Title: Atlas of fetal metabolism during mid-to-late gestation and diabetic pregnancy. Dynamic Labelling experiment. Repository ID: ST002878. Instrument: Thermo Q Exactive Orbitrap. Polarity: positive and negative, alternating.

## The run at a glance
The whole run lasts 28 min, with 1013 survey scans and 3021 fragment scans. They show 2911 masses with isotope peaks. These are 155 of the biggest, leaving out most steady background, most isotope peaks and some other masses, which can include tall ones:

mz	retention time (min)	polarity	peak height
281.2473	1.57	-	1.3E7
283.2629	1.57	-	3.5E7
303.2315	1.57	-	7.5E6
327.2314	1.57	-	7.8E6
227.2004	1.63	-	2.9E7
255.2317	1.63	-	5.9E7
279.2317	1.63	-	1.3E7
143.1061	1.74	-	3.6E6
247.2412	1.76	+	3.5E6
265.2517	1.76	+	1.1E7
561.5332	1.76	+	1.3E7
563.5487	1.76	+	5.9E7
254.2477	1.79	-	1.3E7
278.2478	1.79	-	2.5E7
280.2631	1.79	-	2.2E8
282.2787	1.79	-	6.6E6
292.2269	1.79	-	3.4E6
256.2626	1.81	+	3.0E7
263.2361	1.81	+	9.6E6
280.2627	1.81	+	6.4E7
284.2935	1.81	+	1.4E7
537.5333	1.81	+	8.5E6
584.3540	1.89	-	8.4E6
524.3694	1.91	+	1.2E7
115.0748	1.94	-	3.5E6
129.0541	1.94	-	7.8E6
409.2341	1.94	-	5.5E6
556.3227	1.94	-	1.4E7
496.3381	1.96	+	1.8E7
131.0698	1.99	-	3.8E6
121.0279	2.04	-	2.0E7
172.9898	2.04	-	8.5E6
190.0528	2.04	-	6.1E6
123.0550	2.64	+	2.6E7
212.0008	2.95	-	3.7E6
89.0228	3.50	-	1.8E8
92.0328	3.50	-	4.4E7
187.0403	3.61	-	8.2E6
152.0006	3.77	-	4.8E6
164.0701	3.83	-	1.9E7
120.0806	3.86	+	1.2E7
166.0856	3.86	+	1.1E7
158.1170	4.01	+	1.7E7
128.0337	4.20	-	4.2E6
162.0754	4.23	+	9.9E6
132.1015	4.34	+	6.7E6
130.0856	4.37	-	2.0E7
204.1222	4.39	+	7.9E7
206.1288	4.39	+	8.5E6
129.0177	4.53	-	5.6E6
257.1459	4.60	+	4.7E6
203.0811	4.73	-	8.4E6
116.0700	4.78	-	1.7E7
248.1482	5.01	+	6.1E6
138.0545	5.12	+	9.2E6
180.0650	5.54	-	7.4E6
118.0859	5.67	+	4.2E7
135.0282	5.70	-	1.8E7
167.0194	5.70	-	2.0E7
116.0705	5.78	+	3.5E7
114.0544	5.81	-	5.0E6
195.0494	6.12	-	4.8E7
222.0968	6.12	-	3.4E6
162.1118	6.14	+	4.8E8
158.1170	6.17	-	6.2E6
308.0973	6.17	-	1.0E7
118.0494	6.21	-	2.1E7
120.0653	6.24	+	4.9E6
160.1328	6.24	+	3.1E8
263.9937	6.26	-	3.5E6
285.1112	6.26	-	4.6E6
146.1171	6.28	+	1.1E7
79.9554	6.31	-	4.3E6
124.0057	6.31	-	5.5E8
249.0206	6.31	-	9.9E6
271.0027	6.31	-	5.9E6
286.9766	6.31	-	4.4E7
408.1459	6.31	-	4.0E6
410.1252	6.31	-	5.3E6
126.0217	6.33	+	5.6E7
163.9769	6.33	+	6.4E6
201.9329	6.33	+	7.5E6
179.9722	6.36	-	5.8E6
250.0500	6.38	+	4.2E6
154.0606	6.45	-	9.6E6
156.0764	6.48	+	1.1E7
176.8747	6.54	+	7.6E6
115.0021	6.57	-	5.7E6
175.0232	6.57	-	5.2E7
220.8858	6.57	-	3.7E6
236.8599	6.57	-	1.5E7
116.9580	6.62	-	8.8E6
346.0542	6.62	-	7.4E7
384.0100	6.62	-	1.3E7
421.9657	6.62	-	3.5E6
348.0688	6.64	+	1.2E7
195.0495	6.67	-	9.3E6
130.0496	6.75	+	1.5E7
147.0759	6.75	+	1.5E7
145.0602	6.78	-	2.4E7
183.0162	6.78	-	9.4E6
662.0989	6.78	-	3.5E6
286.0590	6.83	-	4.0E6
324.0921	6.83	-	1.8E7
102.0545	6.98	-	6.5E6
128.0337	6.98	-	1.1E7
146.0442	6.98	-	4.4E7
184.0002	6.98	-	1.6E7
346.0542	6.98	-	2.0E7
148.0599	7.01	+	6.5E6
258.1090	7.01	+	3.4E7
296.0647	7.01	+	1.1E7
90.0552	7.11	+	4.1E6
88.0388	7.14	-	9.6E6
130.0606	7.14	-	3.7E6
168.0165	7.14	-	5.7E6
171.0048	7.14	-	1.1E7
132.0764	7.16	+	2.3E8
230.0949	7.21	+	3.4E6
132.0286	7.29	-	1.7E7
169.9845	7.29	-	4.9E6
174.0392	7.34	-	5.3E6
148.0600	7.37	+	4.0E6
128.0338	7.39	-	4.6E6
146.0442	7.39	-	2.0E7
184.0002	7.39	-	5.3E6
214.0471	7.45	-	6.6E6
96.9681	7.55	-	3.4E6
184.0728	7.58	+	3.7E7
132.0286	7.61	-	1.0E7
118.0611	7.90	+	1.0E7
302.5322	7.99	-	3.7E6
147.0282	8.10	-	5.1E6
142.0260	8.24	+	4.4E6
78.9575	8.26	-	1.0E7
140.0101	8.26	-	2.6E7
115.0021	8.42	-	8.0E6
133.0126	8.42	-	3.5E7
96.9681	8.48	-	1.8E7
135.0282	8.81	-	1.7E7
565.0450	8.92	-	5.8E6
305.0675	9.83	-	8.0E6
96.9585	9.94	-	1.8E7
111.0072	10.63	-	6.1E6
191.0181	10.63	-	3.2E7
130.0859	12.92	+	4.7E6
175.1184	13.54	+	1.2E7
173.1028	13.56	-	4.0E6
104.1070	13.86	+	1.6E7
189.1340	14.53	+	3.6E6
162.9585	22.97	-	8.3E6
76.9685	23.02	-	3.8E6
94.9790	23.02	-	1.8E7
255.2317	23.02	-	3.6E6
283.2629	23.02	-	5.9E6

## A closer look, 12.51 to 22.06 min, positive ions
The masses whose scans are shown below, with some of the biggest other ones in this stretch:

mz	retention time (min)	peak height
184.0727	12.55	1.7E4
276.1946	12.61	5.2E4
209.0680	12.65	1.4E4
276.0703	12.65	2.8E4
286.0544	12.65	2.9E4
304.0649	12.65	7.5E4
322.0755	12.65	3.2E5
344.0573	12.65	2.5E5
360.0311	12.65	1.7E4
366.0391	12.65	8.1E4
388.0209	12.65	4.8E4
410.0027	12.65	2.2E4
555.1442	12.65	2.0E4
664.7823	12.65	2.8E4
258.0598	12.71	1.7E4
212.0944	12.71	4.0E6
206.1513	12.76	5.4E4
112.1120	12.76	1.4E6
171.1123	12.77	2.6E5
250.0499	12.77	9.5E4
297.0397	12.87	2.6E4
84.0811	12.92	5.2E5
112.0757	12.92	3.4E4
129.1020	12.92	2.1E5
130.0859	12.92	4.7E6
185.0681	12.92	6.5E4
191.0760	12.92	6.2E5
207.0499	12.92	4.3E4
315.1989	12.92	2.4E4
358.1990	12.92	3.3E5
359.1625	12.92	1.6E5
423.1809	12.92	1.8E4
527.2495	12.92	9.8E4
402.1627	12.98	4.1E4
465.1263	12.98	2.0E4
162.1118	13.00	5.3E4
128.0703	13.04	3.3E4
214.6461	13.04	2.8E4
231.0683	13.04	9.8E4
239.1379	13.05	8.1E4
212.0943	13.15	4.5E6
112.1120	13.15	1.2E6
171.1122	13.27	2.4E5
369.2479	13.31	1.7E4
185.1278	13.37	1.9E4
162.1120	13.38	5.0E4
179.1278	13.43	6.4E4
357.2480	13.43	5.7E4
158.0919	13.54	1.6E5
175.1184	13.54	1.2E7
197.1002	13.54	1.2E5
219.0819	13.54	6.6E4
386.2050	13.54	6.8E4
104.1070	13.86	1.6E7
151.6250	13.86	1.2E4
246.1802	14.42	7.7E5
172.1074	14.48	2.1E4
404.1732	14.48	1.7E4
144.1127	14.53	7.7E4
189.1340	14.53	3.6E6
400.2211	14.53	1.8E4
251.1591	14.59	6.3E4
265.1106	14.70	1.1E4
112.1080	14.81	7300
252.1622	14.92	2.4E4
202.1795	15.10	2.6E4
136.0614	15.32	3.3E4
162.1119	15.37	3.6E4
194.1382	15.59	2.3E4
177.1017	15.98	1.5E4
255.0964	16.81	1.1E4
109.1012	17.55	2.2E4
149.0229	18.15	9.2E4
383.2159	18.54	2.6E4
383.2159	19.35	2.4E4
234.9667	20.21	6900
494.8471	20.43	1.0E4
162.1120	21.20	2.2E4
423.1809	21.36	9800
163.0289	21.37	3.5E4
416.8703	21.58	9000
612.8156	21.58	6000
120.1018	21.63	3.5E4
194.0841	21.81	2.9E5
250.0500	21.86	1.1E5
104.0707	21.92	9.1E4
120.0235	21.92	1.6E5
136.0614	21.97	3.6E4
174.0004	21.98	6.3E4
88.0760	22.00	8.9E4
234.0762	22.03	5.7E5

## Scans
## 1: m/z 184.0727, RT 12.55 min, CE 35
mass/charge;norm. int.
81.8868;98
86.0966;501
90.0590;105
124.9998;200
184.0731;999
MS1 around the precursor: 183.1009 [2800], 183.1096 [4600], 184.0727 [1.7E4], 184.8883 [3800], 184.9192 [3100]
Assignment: Peaks explained: 124.9998 C2H6O4P+, 86.0966 C5H12N+. The ion is C5H15NO4P+. Confidence 0.92. Likely class: Organic phosphoric acids and derivatives.

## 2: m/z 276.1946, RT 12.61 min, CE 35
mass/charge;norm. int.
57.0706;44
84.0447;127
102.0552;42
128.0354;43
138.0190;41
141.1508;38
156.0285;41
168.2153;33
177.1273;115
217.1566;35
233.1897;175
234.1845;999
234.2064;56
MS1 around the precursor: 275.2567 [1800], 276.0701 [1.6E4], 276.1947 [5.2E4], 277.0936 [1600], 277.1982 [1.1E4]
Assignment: The ion is C17H26NO2+. Confidence 0.93.
Chance of each structure for C17H25NO2 [M+H]+: CC(C)(C)c1cc(C2CC(=O)N2)cc(C(C)(C)C)c1O (in silico) (0.10) | 3-(3,5-ditert-butyl-2-hydroxyphenyl)prop-2-enamide, CC(C)(C)c1cc(C=CC(N)=O)c(O)c(C(C)(C)C)c1 (0.03) | other (0.87)

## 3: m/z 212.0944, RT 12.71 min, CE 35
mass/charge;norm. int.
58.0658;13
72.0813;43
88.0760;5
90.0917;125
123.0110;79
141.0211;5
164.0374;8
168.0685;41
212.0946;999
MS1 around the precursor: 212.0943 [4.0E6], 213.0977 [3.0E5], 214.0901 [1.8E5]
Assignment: Fragment formulas: 168.0685 C5H14NO3S+, 123.0110 C3H7O3S+, 90.0917 C4H12NO+, 72.0813 C4H10N+. The ion is C7H18NO4S+. Confidence 1.00. Likely class: Organic sulfonic acids and derivatives.

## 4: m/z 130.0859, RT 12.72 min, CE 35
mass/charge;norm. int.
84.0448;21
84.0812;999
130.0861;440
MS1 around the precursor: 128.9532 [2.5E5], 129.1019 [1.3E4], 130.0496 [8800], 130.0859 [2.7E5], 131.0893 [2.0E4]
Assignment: C6H12NO2+; most likely C6H11NO2 as [M+H]+. No structure assigned. Confidence 0.96.
Chance of each structure for C6H11NO2 [M+H]+: Pipecolic acid, O=C(O)C1CCCCN1 (0.09) | cycloleucine, NC1(C(=O)O)CCCC1 (0.04) | other (0.87)

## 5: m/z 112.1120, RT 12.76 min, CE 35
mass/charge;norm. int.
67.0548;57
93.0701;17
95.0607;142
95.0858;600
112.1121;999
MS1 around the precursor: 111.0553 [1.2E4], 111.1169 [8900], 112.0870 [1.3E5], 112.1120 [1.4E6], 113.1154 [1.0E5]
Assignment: The ion is C7H14N+. Confidence 1.00.

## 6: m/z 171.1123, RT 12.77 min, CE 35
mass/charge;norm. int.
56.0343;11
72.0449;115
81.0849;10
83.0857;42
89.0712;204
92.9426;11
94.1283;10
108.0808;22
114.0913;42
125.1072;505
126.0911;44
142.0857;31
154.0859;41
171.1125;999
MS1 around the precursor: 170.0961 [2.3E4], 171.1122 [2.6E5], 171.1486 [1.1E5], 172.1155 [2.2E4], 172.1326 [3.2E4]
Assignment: Fragment formulas: 126.0911 C7H12NO+, 125.1072 C7H13N2+, 89.0712 C3H9N2O+, 72.0449 C3H6NO+. The ion is C8H15N2O2+. Confidence 0.99.

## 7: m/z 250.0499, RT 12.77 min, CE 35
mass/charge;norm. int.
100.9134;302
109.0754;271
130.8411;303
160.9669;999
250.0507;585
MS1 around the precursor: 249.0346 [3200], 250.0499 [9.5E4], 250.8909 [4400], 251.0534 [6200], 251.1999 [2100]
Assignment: The ion is C7H17KNO4S+. This ion alone may not settle the call. Confidence 0.98.

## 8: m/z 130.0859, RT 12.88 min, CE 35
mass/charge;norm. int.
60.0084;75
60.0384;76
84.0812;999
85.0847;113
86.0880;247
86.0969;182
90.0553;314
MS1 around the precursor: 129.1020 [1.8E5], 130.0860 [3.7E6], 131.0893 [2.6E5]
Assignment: The ion is C6H12NO2+. Confidence 0.99.
Chance of each structure for C6H11NO2 [M+H]+: 2-(prop-1-en-2-ylamino)propanoic acid, C=C(C)NC(C)C(=O)O (0.41) | other (0.59)

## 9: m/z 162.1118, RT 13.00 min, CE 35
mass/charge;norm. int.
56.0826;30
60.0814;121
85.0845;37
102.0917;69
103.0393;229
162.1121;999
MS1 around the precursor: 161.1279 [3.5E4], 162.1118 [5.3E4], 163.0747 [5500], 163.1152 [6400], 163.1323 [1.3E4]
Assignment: The ion is C7H16NO3+. Confidence 1.00.

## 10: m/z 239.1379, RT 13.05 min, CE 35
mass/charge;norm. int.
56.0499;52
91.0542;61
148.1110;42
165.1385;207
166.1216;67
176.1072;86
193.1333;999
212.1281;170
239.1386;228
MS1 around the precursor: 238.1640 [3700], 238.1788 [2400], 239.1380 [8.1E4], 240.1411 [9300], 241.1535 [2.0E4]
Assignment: The ion is C12H19N2O3+. Confidence 0.98. Likely class: Carboxylic acids and derivatives.
Chance of each structure for C12H18N2O3 [M+H]+: O=C(O)C1C2CNCC(C2)C2CCCC(=O)N21 (0.04) | 2-amino-6-(2-formyl-5-methylpyrrol-1-yl)hexanoic acid, Cc1ccc(C=O)n1CCCCC(N)C(=O)O (in silico) (0.04) | O=C(O)C1CC2(CN1)CC1(CCCC1)NC2=O (0.03) | other (0.89)

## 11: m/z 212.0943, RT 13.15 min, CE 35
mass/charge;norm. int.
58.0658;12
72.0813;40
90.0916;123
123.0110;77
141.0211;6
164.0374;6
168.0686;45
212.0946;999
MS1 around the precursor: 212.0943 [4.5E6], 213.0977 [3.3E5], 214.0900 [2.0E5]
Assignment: The ion is C7H18NO4S+. Confidence 1.00.

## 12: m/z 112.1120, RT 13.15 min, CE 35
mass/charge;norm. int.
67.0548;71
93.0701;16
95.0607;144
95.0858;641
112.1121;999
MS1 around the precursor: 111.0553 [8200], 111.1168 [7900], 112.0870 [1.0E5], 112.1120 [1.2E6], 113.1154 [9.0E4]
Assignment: The ion is C7H14N+. Confidence 1.00.

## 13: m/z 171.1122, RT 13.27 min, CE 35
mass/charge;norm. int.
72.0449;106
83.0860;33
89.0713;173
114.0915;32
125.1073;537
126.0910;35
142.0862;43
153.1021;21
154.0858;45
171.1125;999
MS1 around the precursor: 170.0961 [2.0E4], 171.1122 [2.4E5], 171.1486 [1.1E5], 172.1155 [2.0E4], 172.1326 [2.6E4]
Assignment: The ion is C8H15N2O2+. Confidence 0.99.

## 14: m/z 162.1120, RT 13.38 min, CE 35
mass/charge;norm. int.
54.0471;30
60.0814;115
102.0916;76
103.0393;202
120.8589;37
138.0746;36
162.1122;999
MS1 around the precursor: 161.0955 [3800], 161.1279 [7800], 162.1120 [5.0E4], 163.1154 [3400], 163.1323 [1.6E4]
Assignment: The ion is C7H16NO3+. Confidence 1.00.

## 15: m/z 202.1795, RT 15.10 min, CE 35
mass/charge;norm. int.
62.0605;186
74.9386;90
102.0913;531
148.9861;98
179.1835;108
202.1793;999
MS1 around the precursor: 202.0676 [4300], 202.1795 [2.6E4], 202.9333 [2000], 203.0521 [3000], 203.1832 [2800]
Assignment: [M+H]+ of C11H23NO2, probably 4-Hydroxy-1-(2-hydroxyethyl)-2,2,6,6-tetramethylpiperidine, CC1(C)CC(O)CC(C)(C)N1CCO. Confidence 0.77.
Chance of each structure for C11H23NO2 [M+H]+: 4-Hydroxy-1-(2-hydroxyethyl)-2,2,6,6-tetramethylpiperidine, CC1(C)CC(O)CC(C)(C)N1CCO (0.77) | 1-(methoxymethyl)-2,2,6,6-tetramethylpiperidin-4-ol, COCN1C(C)(C)CC(O)CC1(C)C (0.03) | other (0.20)

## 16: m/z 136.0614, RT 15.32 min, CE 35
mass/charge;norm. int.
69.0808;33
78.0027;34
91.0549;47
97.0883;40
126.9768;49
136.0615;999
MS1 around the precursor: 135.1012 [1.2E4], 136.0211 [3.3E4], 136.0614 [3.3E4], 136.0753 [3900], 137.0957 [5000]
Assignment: Tentative composition C5H6N5+. The spectrum may be mixed.

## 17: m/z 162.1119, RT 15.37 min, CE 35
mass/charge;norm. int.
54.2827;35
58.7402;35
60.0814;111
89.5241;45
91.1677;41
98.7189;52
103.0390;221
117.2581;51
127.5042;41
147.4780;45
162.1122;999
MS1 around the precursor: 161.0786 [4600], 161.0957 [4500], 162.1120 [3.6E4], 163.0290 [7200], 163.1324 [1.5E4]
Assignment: The ion is C7H16NO3+. This scan alone may not settle the call.

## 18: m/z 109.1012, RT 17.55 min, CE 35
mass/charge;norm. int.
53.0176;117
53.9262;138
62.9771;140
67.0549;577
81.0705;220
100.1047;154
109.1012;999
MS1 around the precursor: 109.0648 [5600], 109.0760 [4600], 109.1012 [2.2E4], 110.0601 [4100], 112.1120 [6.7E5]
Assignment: The ion is C8H13+. This scan alone may not settle the call. Confidence 0.95.

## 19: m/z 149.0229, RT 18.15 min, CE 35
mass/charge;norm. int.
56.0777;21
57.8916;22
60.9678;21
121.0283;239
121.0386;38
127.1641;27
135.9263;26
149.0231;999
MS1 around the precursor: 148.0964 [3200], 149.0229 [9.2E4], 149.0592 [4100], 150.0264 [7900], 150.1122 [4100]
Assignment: Tentative composition C8H5O3+. Confidence 0.85.

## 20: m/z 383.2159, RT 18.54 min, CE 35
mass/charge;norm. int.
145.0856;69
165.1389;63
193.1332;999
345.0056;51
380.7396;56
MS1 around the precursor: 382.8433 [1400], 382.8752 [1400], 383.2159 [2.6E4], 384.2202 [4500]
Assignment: Formula candidates: C19H31N2O6+ 0.52. Top candidate: [M+H]+ of C19H30N2O6. Small ions: 165.1389 C10H17N2+.

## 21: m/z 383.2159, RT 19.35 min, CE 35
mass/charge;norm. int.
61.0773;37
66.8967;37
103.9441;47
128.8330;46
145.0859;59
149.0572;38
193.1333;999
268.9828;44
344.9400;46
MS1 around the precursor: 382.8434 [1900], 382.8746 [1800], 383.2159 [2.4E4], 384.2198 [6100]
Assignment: Formula candidates: C19H31N2O6+ 0.19.

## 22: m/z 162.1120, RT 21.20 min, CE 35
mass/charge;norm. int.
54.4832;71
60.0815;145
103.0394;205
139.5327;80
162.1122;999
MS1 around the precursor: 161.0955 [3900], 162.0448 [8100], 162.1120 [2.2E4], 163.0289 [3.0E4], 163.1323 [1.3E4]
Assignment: The ion is C7H16NO3+. This scan alone may not settle the call. Confidence 0.98.

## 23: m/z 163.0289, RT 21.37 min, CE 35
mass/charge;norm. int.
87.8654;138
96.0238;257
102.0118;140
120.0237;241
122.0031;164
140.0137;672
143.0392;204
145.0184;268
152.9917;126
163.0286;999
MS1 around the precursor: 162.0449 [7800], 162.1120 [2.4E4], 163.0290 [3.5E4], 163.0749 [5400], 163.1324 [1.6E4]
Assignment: Mass differences fit H2O to 145.0184, HNCO to 120.0237.

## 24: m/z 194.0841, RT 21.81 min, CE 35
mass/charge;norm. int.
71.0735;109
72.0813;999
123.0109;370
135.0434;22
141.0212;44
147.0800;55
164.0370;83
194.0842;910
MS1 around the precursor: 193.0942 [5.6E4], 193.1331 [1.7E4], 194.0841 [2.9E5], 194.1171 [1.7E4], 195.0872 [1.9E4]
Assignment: Tentative composition C7H16NO3S+. Confidence 0.77.

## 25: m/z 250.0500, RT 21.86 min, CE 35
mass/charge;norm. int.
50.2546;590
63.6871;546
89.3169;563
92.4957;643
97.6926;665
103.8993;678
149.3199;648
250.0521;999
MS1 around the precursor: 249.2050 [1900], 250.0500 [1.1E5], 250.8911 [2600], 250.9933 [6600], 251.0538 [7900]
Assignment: The ion is C7H17KNO4S+. This ion alone may not settle the call. Much of the strong signal is not assigned to this ion.

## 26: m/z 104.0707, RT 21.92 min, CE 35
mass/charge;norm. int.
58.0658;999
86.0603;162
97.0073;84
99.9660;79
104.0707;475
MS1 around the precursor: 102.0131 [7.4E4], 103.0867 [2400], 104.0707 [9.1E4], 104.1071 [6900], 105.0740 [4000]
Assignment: C4H10NO2+; most likely C4H9NO2 as [M+H]+. No structure assigned. Confidence 0.77.

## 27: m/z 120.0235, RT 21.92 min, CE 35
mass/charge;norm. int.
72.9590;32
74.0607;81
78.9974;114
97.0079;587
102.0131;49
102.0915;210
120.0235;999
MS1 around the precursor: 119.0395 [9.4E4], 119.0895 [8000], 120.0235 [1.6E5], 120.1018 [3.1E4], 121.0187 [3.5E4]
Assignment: No confident match or formula.

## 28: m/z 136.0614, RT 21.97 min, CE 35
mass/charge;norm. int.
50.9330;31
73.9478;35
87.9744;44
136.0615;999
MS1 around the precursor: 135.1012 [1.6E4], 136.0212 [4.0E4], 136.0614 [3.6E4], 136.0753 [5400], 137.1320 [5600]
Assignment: Tentative composition C5H6N5+. The spectrum may be mixed.

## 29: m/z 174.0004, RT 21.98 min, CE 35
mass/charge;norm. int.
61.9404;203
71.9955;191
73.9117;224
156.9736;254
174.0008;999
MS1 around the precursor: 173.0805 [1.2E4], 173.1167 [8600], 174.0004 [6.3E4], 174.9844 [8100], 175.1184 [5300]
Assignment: Reads as inorganic or metal-containing ion. Confidence 0.65.

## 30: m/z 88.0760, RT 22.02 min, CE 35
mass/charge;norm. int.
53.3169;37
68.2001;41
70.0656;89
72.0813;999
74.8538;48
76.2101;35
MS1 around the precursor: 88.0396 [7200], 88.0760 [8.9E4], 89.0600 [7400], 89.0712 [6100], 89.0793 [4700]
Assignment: The ion is C4H10NO+.

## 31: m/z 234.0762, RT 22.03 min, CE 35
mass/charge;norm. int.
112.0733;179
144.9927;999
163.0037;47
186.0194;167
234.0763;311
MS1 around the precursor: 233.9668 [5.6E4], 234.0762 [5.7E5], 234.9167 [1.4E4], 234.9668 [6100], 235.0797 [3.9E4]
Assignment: [M+Na]+ of C7H17NO4S; best candidate, uncertain: C[N+](C)(CCO)CCCS(=O)(=O)[O-]. Confidence 0.53.
Chance of each structure for C7H17NO4S [M+Na]+: C[N+](C)(CCO)CCCS(=O)(=O)[O-] (0.53) | other (0.47)

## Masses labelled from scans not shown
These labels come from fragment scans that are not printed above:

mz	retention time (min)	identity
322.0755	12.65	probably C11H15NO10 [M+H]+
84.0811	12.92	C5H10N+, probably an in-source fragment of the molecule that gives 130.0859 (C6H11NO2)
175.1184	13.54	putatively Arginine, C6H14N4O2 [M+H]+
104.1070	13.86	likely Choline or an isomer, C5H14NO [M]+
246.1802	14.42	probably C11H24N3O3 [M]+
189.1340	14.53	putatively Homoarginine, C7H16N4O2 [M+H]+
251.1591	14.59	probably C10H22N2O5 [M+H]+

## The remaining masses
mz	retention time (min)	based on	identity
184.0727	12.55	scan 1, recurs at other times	C5H15NO4P+ (perhaps background, or a peak's tail)
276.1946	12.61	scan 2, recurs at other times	C17H26NO2+ (perhaps background, or a peak's tail)
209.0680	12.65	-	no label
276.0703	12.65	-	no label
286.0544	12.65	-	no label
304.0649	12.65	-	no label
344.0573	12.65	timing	probably [M+Na]+ of the molecule that gives 322.0755 (C11H15NO10)
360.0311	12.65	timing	probably [M+K]+ of the molecule that gives 322.0755 (C11H15NO10)
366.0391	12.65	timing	probably [M+2Na-H]+ of the molecule that gives 322.0755 (C11H15NO10)
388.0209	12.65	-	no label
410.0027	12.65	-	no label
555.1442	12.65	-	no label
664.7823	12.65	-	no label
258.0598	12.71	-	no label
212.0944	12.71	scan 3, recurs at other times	C7H18NO4S+ (perhaps background, or a peak's tail)
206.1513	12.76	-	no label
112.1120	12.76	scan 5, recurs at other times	C7H14N+ (perhaps background, or a peak's tail)
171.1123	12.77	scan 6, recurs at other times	C8H15N2O2+ (perhaps background, or a peak's tail)
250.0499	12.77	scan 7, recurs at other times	probably C7H17KNO4S+ (perhaps background, or a peak's tail)
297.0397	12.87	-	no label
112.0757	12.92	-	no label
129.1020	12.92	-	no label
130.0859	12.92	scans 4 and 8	probably C6H11NO2 [M+H]+
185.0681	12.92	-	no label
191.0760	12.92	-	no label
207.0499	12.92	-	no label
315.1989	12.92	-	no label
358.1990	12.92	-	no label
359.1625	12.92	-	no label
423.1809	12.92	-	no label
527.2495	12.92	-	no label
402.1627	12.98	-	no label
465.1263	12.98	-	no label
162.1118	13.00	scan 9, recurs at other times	C7H16NO3+ (perhaps background, or a peak's tail)
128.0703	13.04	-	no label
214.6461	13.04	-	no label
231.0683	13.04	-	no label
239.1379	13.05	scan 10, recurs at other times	C12H19N2O3+ (perhaps background, or a peak's tail)
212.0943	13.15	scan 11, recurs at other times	C7H18NO4S+ (perhaps background, or a peak's tail)
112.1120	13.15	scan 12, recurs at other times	C7H14N+ (perhaps background, or a peak's tail)
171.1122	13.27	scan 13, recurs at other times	C8H15N2O2+ (perhaps background, or a peak's tail)
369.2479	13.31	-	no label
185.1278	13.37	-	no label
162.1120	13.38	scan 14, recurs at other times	C7H16NO3+ (perhaps background, or a peak's tail)
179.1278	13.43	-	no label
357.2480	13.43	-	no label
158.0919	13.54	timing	probably [M+H-NH3]+ of the molecule that gives 175.1184 (putatively Arginine)
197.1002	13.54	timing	probably [M+Na]+ of the molecule that gives 175.1184 (putatively Arginine)
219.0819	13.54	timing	probably [M+2Na-H]+ of the molecule that gives 175.1184 (putatively Arginine)
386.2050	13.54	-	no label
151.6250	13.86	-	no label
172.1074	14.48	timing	probably [M+H-NH3]+ of the molecule that gives 189.1340 (putatively Homoarginine)
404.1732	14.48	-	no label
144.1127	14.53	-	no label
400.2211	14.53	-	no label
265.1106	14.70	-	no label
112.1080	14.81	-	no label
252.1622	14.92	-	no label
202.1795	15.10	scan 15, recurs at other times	likely 4-Hydroxy-1-(2-hydroxyethyl)-2,2,6,6-tetramethylpiperidine, C11H23NO2 [M+H]+, usually a lab contaminant (perhaps background, or a peak's tail)
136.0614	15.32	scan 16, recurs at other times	tentatively C5H6N5+ (the spectrum may be mixed) (perhaps background, or a peak's tail)
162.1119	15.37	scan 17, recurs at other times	probably C7H16NO3+ (perhaps background, or a peak's tail)
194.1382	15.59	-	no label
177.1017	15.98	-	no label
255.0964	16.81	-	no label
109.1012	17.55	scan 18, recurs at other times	probably C8H13+ (perhaps background, or a peak's tail)
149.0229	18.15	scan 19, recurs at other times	tentatively C8H5O3+ (perhaps background, or a peak's tail)
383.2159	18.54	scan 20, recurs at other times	no label (perhaps background, or a peak's tail)
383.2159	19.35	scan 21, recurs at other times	no label (perhaps background, or a peak's tail)
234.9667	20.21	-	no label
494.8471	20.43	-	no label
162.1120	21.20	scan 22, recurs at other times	probably C7H16NO3+ (perhaps background, or a peak's tail)
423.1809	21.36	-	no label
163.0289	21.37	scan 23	no label
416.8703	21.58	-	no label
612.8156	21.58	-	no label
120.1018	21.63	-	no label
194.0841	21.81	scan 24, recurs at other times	tentatively C7H16NO3S+ (perhaps background, or a peak's tail)
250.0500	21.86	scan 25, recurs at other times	probably C7H17KNO4S+ (the spectrum may be mixed) (perhaps background, or a peak's tail)
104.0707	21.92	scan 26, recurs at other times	probably C4H9NO2 [M+H]+ (perhaps background, or a peak's tail)
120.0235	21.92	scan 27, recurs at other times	no label (perhaps background, or a peak's tail)
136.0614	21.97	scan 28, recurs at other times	tentatively C5H6N5+ (the spectrum may be mixed) (perhaps background, or a peak's tail)
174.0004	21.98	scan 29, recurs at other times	probably an inorganic or metal-containing ion (perhaps background, or a peak's tail)
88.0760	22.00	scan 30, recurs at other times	probably C4H10NO+ (perhaps background, or a peak's tail)
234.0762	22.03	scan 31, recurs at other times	tentatively C[N+](C)(CCO)CCCS(=O)(=O)[O-], C7H17NO4S [M+Na]+, usually a lab contaminant (perhaps background, or a peak's tail)

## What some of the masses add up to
- At 12.65 min, 4 masses probably come from one molecule, C11H15NO10: 322.0755 [M+H]+, 344.0573 [M+Na]+, 360.0311 [M+K]+ and 366.0391 [M+2Na-H]+.
- At 12.92 min, 2 masses probably come from one molecule, C6H11NO2: 130.0859 [M+H]+ and 84.0811 fragment.
- At 13.54 min, 4 masses probably come from one molecule, putatively Arginine (C6H14N4O2): 175.1184 [M+H]+, 197.1002 [M+Na]+, 219.0819 [M+2Na-H]+ and 158.0919 [M+H-NH3]+.
- At 14.53 min, 2 masses probably come from one molecule, putatively Homoarginine (C7H16N4O2): 189.1340 [M+H]+ and 172.1074 [M+H-NH3]+.